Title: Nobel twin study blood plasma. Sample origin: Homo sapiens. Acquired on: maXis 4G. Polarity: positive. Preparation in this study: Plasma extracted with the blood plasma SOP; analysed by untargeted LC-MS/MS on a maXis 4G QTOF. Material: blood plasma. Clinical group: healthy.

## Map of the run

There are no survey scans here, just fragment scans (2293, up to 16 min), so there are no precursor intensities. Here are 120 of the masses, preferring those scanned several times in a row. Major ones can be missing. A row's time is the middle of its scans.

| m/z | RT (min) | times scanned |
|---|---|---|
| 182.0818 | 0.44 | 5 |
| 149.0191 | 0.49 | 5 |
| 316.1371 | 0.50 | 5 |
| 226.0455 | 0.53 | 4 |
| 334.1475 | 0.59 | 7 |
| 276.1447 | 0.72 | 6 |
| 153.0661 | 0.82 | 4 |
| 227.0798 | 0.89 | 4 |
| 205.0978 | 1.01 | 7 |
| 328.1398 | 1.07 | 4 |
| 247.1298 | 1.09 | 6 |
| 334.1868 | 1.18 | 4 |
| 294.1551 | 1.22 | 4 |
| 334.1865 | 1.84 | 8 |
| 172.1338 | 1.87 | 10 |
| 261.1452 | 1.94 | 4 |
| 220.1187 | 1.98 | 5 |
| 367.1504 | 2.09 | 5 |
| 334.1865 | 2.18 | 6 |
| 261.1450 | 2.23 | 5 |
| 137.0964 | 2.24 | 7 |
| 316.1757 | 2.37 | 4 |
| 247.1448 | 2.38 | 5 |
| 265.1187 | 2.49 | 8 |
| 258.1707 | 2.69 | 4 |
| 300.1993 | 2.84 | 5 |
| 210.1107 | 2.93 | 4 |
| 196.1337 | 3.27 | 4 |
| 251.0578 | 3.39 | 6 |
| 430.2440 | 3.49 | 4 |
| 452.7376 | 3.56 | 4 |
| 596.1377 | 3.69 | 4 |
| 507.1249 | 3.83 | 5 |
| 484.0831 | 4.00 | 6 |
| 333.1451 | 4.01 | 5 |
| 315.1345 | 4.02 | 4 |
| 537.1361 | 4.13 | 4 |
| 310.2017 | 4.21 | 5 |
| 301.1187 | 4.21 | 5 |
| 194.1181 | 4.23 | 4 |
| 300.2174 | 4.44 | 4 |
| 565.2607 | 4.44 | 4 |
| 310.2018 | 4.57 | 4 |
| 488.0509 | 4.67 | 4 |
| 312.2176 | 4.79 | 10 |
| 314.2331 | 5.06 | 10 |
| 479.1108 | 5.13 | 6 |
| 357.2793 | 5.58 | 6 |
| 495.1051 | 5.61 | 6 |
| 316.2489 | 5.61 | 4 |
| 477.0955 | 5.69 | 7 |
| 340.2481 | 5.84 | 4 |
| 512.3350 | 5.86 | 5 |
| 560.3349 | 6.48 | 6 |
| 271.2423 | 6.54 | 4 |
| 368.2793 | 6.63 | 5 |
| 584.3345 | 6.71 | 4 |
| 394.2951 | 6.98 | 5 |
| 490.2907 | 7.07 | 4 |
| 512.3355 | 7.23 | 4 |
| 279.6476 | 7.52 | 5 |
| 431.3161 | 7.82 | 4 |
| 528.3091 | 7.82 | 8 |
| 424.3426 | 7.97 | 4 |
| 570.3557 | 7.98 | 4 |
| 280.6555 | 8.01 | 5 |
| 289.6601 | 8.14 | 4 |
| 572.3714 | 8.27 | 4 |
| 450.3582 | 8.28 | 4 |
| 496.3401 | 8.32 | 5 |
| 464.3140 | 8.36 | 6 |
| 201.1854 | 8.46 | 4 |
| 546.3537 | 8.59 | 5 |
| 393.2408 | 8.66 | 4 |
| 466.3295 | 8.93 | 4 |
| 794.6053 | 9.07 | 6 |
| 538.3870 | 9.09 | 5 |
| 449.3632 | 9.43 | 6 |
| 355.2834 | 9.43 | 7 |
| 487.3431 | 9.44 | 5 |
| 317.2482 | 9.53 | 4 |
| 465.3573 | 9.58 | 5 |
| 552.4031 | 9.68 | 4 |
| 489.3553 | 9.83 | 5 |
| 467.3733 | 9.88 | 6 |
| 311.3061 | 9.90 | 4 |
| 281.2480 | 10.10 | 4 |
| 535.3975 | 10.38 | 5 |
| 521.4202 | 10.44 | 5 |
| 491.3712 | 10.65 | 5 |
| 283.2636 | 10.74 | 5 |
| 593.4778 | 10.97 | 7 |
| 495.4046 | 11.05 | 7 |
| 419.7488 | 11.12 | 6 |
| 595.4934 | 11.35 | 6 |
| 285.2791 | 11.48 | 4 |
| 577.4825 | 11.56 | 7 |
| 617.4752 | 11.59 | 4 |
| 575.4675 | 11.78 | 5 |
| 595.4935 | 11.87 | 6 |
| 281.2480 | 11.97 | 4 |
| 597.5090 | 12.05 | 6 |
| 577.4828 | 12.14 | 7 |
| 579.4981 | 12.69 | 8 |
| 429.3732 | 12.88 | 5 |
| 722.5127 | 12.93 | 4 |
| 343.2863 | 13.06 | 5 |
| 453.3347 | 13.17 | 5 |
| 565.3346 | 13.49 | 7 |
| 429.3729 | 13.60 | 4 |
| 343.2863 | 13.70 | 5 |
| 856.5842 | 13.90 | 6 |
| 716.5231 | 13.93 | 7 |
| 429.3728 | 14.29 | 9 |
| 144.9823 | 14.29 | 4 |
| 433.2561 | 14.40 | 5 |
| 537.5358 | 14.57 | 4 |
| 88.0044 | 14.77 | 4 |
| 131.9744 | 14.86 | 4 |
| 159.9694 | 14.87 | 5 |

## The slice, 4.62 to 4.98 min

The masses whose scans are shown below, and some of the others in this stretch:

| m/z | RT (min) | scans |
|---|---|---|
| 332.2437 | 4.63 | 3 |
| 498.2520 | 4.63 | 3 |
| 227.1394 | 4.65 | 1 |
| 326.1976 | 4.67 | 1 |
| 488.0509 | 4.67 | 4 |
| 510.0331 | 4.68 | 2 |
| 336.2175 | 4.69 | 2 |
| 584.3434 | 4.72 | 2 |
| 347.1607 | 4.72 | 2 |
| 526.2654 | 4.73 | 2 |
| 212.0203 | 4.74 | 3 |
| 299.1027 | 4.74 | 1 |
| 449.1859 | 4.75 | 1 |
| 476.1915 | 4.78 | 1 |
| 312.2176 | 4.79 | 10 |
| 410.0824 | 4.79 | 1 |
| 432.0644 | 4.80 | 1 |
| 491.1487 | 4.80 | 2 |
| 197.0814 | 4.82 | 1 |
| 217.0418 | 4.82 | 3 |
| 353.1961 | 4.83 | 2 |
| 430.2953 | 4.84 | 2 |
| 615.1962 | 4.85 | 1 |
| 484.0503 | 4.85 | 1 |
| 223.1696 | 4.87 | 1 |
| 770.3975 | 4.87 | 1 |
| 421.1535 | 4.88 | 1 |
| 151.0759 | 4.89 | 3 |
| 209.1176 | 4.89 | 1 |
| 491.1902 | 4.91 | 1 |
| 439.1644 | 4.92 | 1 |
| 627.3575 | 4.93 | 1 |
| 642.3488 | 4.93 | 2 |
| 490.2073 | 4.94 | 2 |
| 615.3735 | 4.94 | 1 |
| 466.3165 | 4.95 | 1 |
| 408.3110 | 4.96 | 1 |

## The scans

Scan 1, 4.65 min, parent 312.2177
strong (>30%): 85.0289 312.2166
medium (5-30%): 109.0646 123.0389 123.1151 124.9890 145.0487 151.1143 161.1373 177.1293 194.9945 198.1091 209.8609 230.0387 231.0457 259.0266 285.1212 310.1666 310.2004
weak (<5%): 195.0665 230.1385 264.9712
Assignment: Composition C17H30NO4+; not identified further.

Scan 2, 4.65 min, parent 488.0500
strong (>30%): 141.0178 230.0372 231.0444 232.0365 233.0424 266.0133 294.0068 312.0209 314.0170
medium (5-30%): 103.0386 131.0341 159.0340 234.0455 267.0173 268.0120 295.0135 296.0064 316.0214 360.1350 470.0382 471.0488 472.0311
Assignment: Ion C20H20Cl2NO9+, likely [M+H]+ of C20H19Cl2NO9; structure open. Likely class: Organooxygen compounds.
Annotated peaks: m/z 103.0386 C4H7O3+ | m/z 131.0341 C5H7O4+ | m/z 141.0178 C6H5O4+ | m/z 230.0372 C13H9ClNO+ | m/z 232.0365 C9H11ClNO4+ | m/z 233.0424 C6H14ClO7+ | m/z 266.0133 C13H10Cl2NO+ | m/z 294.0068 C11H12Cl2O5+• | m/z 295.0135 C11H13Cl2O5+ loss of C9H7NO4 | m/z 312.0209 C14H12Cl2NO3+ loss of C6H8O6 | m/z 472.0311 C20H18Cl2O9+•

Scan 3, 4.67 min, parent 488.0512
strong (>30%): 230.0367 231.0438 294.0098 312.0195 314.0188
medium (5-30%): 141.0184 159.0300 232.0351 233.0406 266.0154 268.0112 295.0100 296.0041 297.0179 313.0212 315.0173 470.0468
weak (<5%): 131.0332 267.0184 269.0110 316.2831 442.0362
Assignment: Ion C20H20Cl2NO9+, likely [M+H]+ of C20H19Cl2NO9; structure open.
Annotated peaks: m/z 131.0332 C5H7O4+ | m/z 141.0184 C6H5O4+ | m/z 159.0300 C6H7O5+ | m/z 230.0367 C13H9ClNO+ | m/z 294.0098 C14H10Cl2NO2+ loss of C6H10O7 | m/z 295.0100 C12H7O9+ loss of C8H13Cl2N | m/z 297.0179 C13H10ClO6+ loss of C7H10ClNO3 | m/z 312.0195 C14H12Cl2NO3+ loss of C6H8O6 | m/z 314.0188 C10H14Cl2NO6+ loss of C10H6O3

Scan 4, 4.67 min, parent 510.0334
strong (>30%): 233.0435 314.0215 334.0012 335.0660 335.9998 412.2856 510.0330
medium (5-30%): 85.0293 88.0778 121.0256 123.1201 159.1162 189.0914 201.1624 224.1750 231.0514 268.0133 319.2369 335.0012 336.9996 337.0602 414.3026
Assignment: Appears at about the same time as scan 2, and together they fit one molecule, C20H19Cl2NO9, as [M+H]+ there and [M+Na]+ here. So this ion is probably C20H19Cl2NNaO9+.
Annotated peaks: m/z 85.0293 C4H5O2+ | m/z 121.0256 C5H6NaO2+ | m/z 159.1162 C12H15+ | m/z 189.0914 C12H13O2+ | m/z 231.0514 C9H11O7+ | m/z 314.0215 C16H9ClNO4+ | m/z 334.0012 C14H11Cl2NNaO3+ loss of C6H8O6 | m/z 335.0660 C15H17ClNaO5+ loss of C5H2ClNO4 | m/z 335.9998 C19H8Cl2NO+ | m/z 510.0330 C20H19Cl2NNaO9+ precursor

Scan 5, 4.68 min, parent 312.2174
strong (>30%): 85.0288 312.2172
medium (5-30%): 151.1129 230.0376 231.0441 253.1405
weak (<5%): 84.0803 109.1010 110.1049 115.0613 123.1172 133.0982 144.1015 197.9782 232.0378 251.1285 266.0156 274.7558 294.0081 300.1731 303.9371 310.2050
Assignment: Ion C17H30NO4+, likely [M+H]+ of C17H29NO4; structure open. Likely class: Fatty Acyls.
Annotated peaks: m/z 84.0803 C5H10N+ | m/z 85.0288 C4H5O2+ | m/z 109.1010 C8H13+ | m/z 123.1172 C9H15+ loss of C8H15NO4 | m/z 144.1015 C7H14NO2+ loss of C10H16O2 | m/z 151.1129 C10H15O+ loss of C7H15NO3 | m/z 312.2172 C17H30NO4+ precursor

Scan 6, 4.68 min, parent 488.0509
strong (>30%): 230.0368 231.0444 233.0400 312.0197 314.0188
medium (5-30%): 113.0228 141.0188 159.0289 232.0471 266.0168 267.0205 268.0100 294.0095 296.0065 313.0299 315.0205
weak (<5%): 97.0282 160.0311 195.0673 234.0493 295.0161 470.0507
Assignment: Ion C20H20Cl2NO9+, likely [M+H]+ of C20H19Cl2NO9; structure open.
Annotated peaks: m/z 113.0228 C5H5O3+ | m/z 141.0188 C6H5O4+ | m/z 159.0289 C6H7O5+ | m/z 230.0368 C13H9ClNO+ | m/z 268.0100 C10H6NO8+ | m/z 294.0095 C14H10Cl2NO2+ loss of C6H10O7 | m/z 312.0197 C14H12Cl2NO3+ loss of C6H8O6 | m/z 314.0188 C10H14Cl2NO6+ loss of C10H6O3

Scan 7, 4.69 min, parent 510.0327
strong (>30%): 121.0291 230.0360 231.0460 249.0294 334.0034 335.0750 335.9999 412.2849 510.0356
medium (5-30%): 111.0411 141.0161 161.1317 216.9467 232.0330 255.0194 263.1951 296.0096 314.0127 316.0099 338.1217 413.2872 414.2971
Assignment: Appears at about the same time as scan 2, and together they fit one molecule, C20H19Cl2NO9, as [M+H]+ there and [M+Na]+ here. That would make the ion C20H19Cl2NNaO9+.
Annotated peaks: m/z 111.0411 C4H8NaO2+ | m/z 121.0291 C7H5O2+ | m/z 141.0161 C4H6NaO4+ | m/z 231.0460 C13H10ClNO+• | m/z 334.0034 C16H10Cl2NO3+ loss of C4H9NaO6 | m/z 335.0750 C14H16NaO8+ loss of C6H3Cl2NO | m/z 335.9999 C19H8Cl2NO+ | m/z 510.0356 C20H19Cl2NNaO9+ precursor

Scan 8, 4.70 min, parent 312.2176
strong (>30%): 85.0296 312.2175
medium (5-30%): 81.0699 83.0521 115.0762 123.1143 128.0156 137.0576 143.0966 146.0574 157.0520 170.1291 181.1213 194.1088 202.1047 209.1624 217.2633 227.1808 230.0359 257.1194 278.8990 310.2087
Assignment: Composition C17H30NO4+; not identified further. This scan alone may not settle the call.

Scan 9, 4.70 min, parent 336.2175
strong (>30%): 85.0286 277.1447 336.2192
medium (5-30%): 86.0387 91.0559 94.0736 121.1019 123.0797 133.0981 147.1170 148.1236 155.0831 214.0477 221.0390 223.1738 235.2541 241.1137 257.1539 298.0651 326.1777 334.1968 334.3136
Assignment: Composition C19H30NO4+; not identified further.

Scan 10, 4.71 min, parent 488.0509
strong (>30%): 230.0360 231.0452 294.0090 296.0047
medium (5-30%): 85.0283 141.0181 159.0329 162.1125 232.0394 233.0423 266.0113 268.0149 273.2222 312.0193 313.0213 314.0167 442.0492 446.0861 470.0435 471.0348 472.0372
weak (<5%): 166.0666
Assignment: Ion C20H20Cl2NO9+, likely [M+H]+ of C20H19Cl2NO9; structure open.
Annotated peaks: m/z 85.0283 C4H5O2+ | m/z 141.0181 C6H5O4+ | m/z 233.0423 C6H14ClO7+ | m/z 266.0113 C10H12Cl2O4+• | m/z 268.0149 C9H12Cl2NO4+ | m/z 294.0090 C14H10Cl2NO2+ loss of C6H10O7 | m/z 312.0193 C14H12Cl2NO3+ loss of C6H8O6 | m/z 470.0435 C20H18Cl2NO8+ loss of H2O

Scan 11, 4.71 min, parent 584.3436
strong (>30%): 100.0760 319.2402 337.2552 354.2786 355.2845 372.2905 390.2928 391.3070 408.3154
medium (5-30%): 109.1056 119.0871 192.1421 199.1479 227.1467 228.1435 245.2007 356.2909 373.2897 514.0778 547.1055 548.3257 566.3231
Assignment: Composition C30H50NO10+; not identified further.

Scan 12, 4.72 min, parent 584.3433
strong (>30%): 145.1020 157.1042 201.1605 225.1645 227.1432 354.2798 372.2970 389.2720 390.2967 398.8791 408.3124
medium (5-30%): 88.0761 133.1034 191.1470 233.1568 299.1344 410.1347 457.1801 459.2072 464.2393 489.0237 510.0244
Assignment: Best ion formula, uncertain: C30H50NO10+.

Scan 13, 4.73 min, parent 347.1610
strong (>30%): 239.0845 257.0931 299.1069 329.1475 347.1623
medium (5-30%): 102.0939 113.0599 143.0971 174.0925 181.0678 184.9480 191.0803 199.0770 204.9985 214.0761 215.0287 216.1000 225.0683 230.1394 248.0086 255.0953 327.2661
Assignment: Composition C18H23N2O5+; not identified further. This scan alone may not settle the call.

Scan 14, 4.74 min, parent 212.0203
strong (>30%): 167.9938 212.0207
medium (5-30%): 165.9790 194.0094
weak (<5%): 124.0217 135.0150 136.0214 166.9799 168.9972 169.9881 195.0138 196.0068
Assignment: Tentatively 2-(1,3-benzothiazol-2-ylsulfanyl)ethanol, OCCSc1nc2ccccc2s1 (C9H9NOS2, [M+H]+).
Possible structures for C9H9NOS2 [M+H]+ (probability): 2-(1,3-benzothiazol-2-ylsulfanyl)ethanol, OCCSc1nc2ccccc2s1: 50% | 1-(1,3-benzothiazol-2-ylsulfanyl)ethanol, CC(O)Sc1nc2ccccc2s1: 3% | 2-(2,1-benzothiazol-3-ylsulfanyl)ethanol, OCCSc1snc2ccccc12: 3% | other: 44%
Annotated peaks: m/z 136.0214 C7H6NS+ loss of C2H4OS | m/z 165.9790 C7H4NS2+ loss of C2H6O | m/z 167.9938 C7H6NS2+ loss of C2H4O | m/z 194.0094 C9H8NS2+ loss of H2O | m/z 212.0207 C9H10NOS2+ precursor

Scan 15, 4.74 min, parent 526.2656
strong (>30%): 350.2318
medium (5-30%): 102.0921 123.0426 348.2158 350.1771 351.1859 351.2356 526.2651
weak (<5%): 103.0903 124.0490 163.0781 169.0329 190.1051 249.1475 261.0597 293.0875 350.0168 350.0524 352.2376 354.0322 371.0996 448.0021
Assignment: Best ion formula, uncertain: C26H40NO10+.
Annotated peaks: m/z 102.0921 C5H12NO+ | m/z 350.2318 C20H32NO4+ loss of C6H8O6 | m/z 526.2651 C26H40NO10+ precursor

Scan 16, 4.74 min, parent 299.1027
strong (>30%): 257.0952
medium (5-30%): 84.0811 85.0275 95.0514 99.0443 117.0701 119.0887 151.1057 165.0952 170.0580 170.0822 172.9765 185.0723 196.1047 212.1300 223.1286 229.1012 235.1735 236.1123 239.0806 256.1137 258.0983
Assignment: Neutral losses: C2H4O2 to 239.0806. Fragments with one fitting formula: 170.0822 C8H12NO3+, 117.0701 C9H9+, 99.0443 C5H7O2+, 84.0811 C5H10N+.

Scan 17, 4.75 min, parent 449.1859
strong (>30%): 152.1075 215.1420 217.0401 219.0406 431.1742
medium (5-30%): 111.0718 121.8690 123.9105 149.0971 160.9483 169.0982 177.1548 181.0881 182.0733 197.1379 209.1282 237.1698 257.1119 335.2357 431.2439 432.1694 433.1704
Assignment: Neutral losses: H2O to 431.1742. Fragments with one fitting formula: 152.1075 C9H14NO+, 149.0971 C10H13O+. Ranked ion formulas (unconfirmed): C21H29N4O5S+ 0.32.

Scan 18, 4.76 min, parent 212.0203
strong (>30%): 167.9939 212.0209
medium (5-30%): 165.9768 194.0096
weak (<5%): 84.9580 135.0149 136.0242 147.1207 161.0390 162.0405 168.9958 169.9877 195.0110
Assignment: Tentatively 2-(1,3-benzothiazol-2-ylsulfanyl)ethanol, OCCSc1nc2ccccc2s1 (C9H9NOS2, [M+H]+). This scan alone may not settle the call.
Possible structures for C9H9NOS2 [M+H]+ (probability): 2-(1,3-benzothiazol-2-ylsulfanyl)ethanol, OCCSc1nc2ccccc2s1: 68% | 1-(1,3-benzothiazol-2-ylsulfanyl)ethanol, CC(O)Sc1nc2ccccc2s1: 3% | 2-(2,1-benzothiazol-3-ylsulfanyl)ethanol, OCCSc1snc2ccccc12: 3% | other: 26%
Annotated peaks: m/z 167.9939 C7H6NS2+ loss of C2H4O | m/z 194.0096 C9H8NS2+ loss of H2O | m/z 212.0209 C9H10NOS2+ precursor

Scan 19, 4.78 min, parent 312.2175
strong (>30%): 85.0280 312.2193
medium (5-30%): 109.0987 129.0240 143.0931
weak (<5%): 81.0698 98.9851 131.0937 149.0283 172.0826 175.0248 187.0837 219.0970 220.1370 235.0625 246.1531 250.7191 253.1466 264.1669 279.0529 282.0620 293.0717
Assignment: Composition C17H30NO4+; not identified further.
Annotated peaks: m/z 81.0698 C6H9+ | m/z 85.0280 C4H5O2+ | m/z 312.2193 C17H30NO4+ precursor

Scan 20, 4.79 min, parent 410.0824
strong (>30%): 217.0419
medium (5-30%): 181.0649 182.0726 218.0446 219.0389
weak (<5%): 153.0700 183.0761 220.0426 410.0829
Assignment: Best ion formula, uncertain: C19H21ClNO5S+. Likely class: Benzene and substituted derivatives.
Annotated peaks: m/z 181.0649 C13H9O+ | m/z 182.0726 C10H13ClN+ | m/z 217.0419 C13H10ClO+ loss of C6H11NO4S | m/z 410.0829 C19H21ClNO5S+ precursor

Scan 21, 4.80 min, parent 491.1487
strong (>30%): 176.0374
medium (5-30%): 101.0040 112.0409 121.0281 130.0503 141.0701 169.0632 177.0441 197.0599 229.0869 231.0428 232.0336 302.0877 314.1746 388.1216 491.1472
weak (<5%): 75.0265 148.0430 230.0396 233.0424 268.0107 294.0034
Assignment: Fragments with one fitting formula: 141.0701 C11H9+, 130.0503 C5H8NO3+.

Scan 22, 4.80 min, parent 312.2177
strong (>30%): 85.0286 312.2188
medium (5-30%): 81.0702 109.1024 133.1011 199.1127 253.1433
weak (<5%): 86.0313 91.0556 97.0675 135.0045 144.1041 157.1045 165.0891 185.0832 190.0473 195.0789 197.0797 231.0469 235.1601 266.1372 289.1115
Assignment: Composition C17H30NO4+; not identified further.
Annotated peaks: m/z 81.0702 C6H9+ | m/z 85.0286 C4H5O2+ | m/z 133.1011 C10H13+ loss of C7H17NO4 | m/z 199.1127 C14H15O+ | m/z 253.1433 C14H21O4+ loss of C3H9N | m/z 312.2188 C17H30NO4+ precursor

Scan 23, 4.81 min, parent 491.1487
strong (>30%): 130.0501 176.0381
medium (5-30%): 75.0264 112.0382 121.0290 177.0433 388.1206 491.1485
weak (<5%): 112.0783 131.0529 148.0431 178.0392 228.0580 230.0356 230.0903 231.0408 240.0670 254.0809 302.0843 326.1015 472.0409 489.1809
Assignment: Fragments with one fitting formula: 130.0501 C5H8NO3+.

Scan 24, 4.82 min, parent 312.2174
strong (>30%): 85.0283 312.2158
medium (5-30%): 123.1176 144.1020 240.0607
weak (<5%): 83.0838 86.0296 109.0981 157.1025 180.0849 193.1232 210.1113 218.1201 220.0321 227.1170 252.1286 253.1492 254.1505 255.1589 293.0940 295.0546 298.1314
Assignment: Ion C17H30NO4+, likely [M+H]+ of C17H29NO4; structure open.
Annotated peaks: m/z 85.0283 C4H5O2+ | m/z 123.1176 C9H15+ loss of C8H15NO4 | m/z 144.1020 C7H14NO2+ loss of C10H16O2 | m/z 193.1232 C12H17O2+ loss of C5H13NO2 | m/z 255.1589 C14H23O4+ loss of C3H7N | m/z 312.2158 C17H30NO4+ precursor

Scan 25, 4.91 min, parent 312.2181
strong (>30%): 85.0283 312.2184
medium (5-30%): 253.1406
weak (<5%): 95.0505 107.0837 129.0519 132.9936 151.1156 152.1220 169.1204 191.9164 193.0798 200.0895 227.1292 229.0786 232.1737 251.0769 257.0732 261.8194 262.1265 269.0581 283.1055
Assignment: Composition C17H30NO4+; not identified further. Likely class: Fatty Acyls.
Annotated peaks: m/z 85.0283 C4H5O2+ | m/z 227.1292 C12H19O4+ loss of C5H11N | m/z 312.2184 C17H30NO4+ precursor

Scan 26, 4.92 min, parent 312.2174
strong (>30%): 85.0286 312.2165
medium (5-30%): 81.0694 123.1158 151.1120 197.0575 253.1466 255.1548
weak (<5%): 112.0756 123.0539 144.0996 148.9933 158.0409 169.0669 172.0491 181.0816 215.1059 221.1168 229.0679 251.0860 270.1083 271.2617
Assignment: Composition C17H30NO4+; not identified further.
Annotated peaks: m/z 81.0694 C6H9+ | m/z 85.0286 C4H5O2+ | m/z 112.0756 C6H10NO+ | m/z 151.1120 C10H15O+ loss of C7H15NO3 | m/z 312.2165 C17H30NO4+ precursor

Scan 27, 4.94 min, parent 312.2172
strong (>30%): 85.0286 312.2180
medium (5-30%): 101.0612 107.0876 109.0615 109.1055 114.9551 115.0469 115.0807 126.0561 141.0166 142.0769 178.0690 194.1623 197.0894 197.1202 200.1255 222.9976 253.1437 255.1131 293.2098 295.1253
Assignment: Best ion formula, uncertain: C17H30NO4+.

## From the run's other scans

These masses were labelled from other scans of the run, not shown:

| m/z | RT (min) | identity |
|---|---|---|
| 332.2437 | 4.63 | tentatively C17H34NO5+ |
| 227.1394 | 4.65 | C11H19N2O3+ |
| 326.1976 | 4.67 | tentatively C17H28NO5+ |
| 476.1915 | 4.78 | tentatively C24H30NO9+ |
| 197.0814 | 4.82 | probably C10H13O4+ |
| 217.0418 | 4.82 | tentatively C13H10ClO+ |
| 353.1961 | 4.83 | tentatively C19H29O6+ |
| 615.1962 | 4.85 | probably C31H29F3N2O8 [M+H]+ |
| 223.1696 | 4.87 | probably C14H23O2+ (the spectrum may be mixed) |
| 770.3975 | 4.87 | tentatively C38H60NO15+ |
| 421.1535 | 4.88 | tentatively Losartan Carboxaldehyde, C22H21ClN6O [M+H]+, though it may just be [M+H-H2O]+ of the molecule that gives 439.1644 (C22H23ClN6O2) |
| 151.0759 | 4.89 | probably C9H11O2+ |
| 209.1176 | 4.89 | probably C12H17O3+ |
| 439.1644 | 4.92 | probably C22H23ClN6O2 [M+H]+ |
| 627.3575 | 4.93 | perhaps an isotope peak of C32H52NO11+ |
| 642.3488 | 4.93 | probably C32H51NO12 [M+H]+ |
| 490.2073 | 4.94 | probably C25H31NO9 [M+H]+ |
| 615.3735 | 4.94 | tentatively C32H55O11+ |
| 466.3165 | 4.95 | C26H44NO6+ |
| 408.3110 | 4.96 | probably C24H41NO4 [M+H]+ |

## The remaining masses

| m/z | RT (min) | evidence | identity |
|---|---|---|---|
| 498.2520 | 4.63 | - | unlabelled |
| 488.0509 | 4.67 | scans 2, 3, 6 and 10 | probably C20H19Cl2NO9 [M+H]+ |
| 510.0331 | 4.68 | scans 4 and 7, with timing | probably [M+Na]+ of the molecule that gives 488.0509 (C20H19Cl2NO9) |
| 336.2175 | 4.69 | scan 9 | probably C19H30NO4+ |
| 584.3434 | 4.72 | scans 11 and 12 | probably C30H50NO10+ |
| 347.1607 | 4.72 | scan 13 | probably C18H23N2O5+ |
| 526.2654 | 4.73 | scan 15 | tentatively C26H40NO10+ |
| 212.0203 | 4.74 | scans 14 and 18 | tentatively 2-(1,3-benzothiazol-2-ylsulfanyl)ethanol, C9H9NOS2 [M+H]+, usually a lab contaminant |
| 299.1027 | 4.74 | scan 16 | unlabelled |
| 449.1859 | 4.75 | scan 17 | unlabelled |
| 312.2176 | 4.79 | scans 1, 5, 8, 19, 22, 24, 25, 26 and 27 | probably C17H29NO4 [M+H]+ |
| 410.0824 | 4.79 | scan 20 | tentatively C19H21ClNO5S+ |
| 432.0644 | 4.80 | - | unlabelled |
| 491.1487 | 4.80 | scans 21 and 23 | unlabelled |
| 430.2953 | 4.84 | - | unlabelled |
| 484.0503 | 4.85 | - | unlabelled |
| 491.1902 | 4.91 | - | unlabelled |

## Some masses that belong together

- At 4.67 min, 2 masses probably come from one molecule, C20H19Cl2NO9: 488.0509 [M+H]+ and 510.0331 [M+Na]+.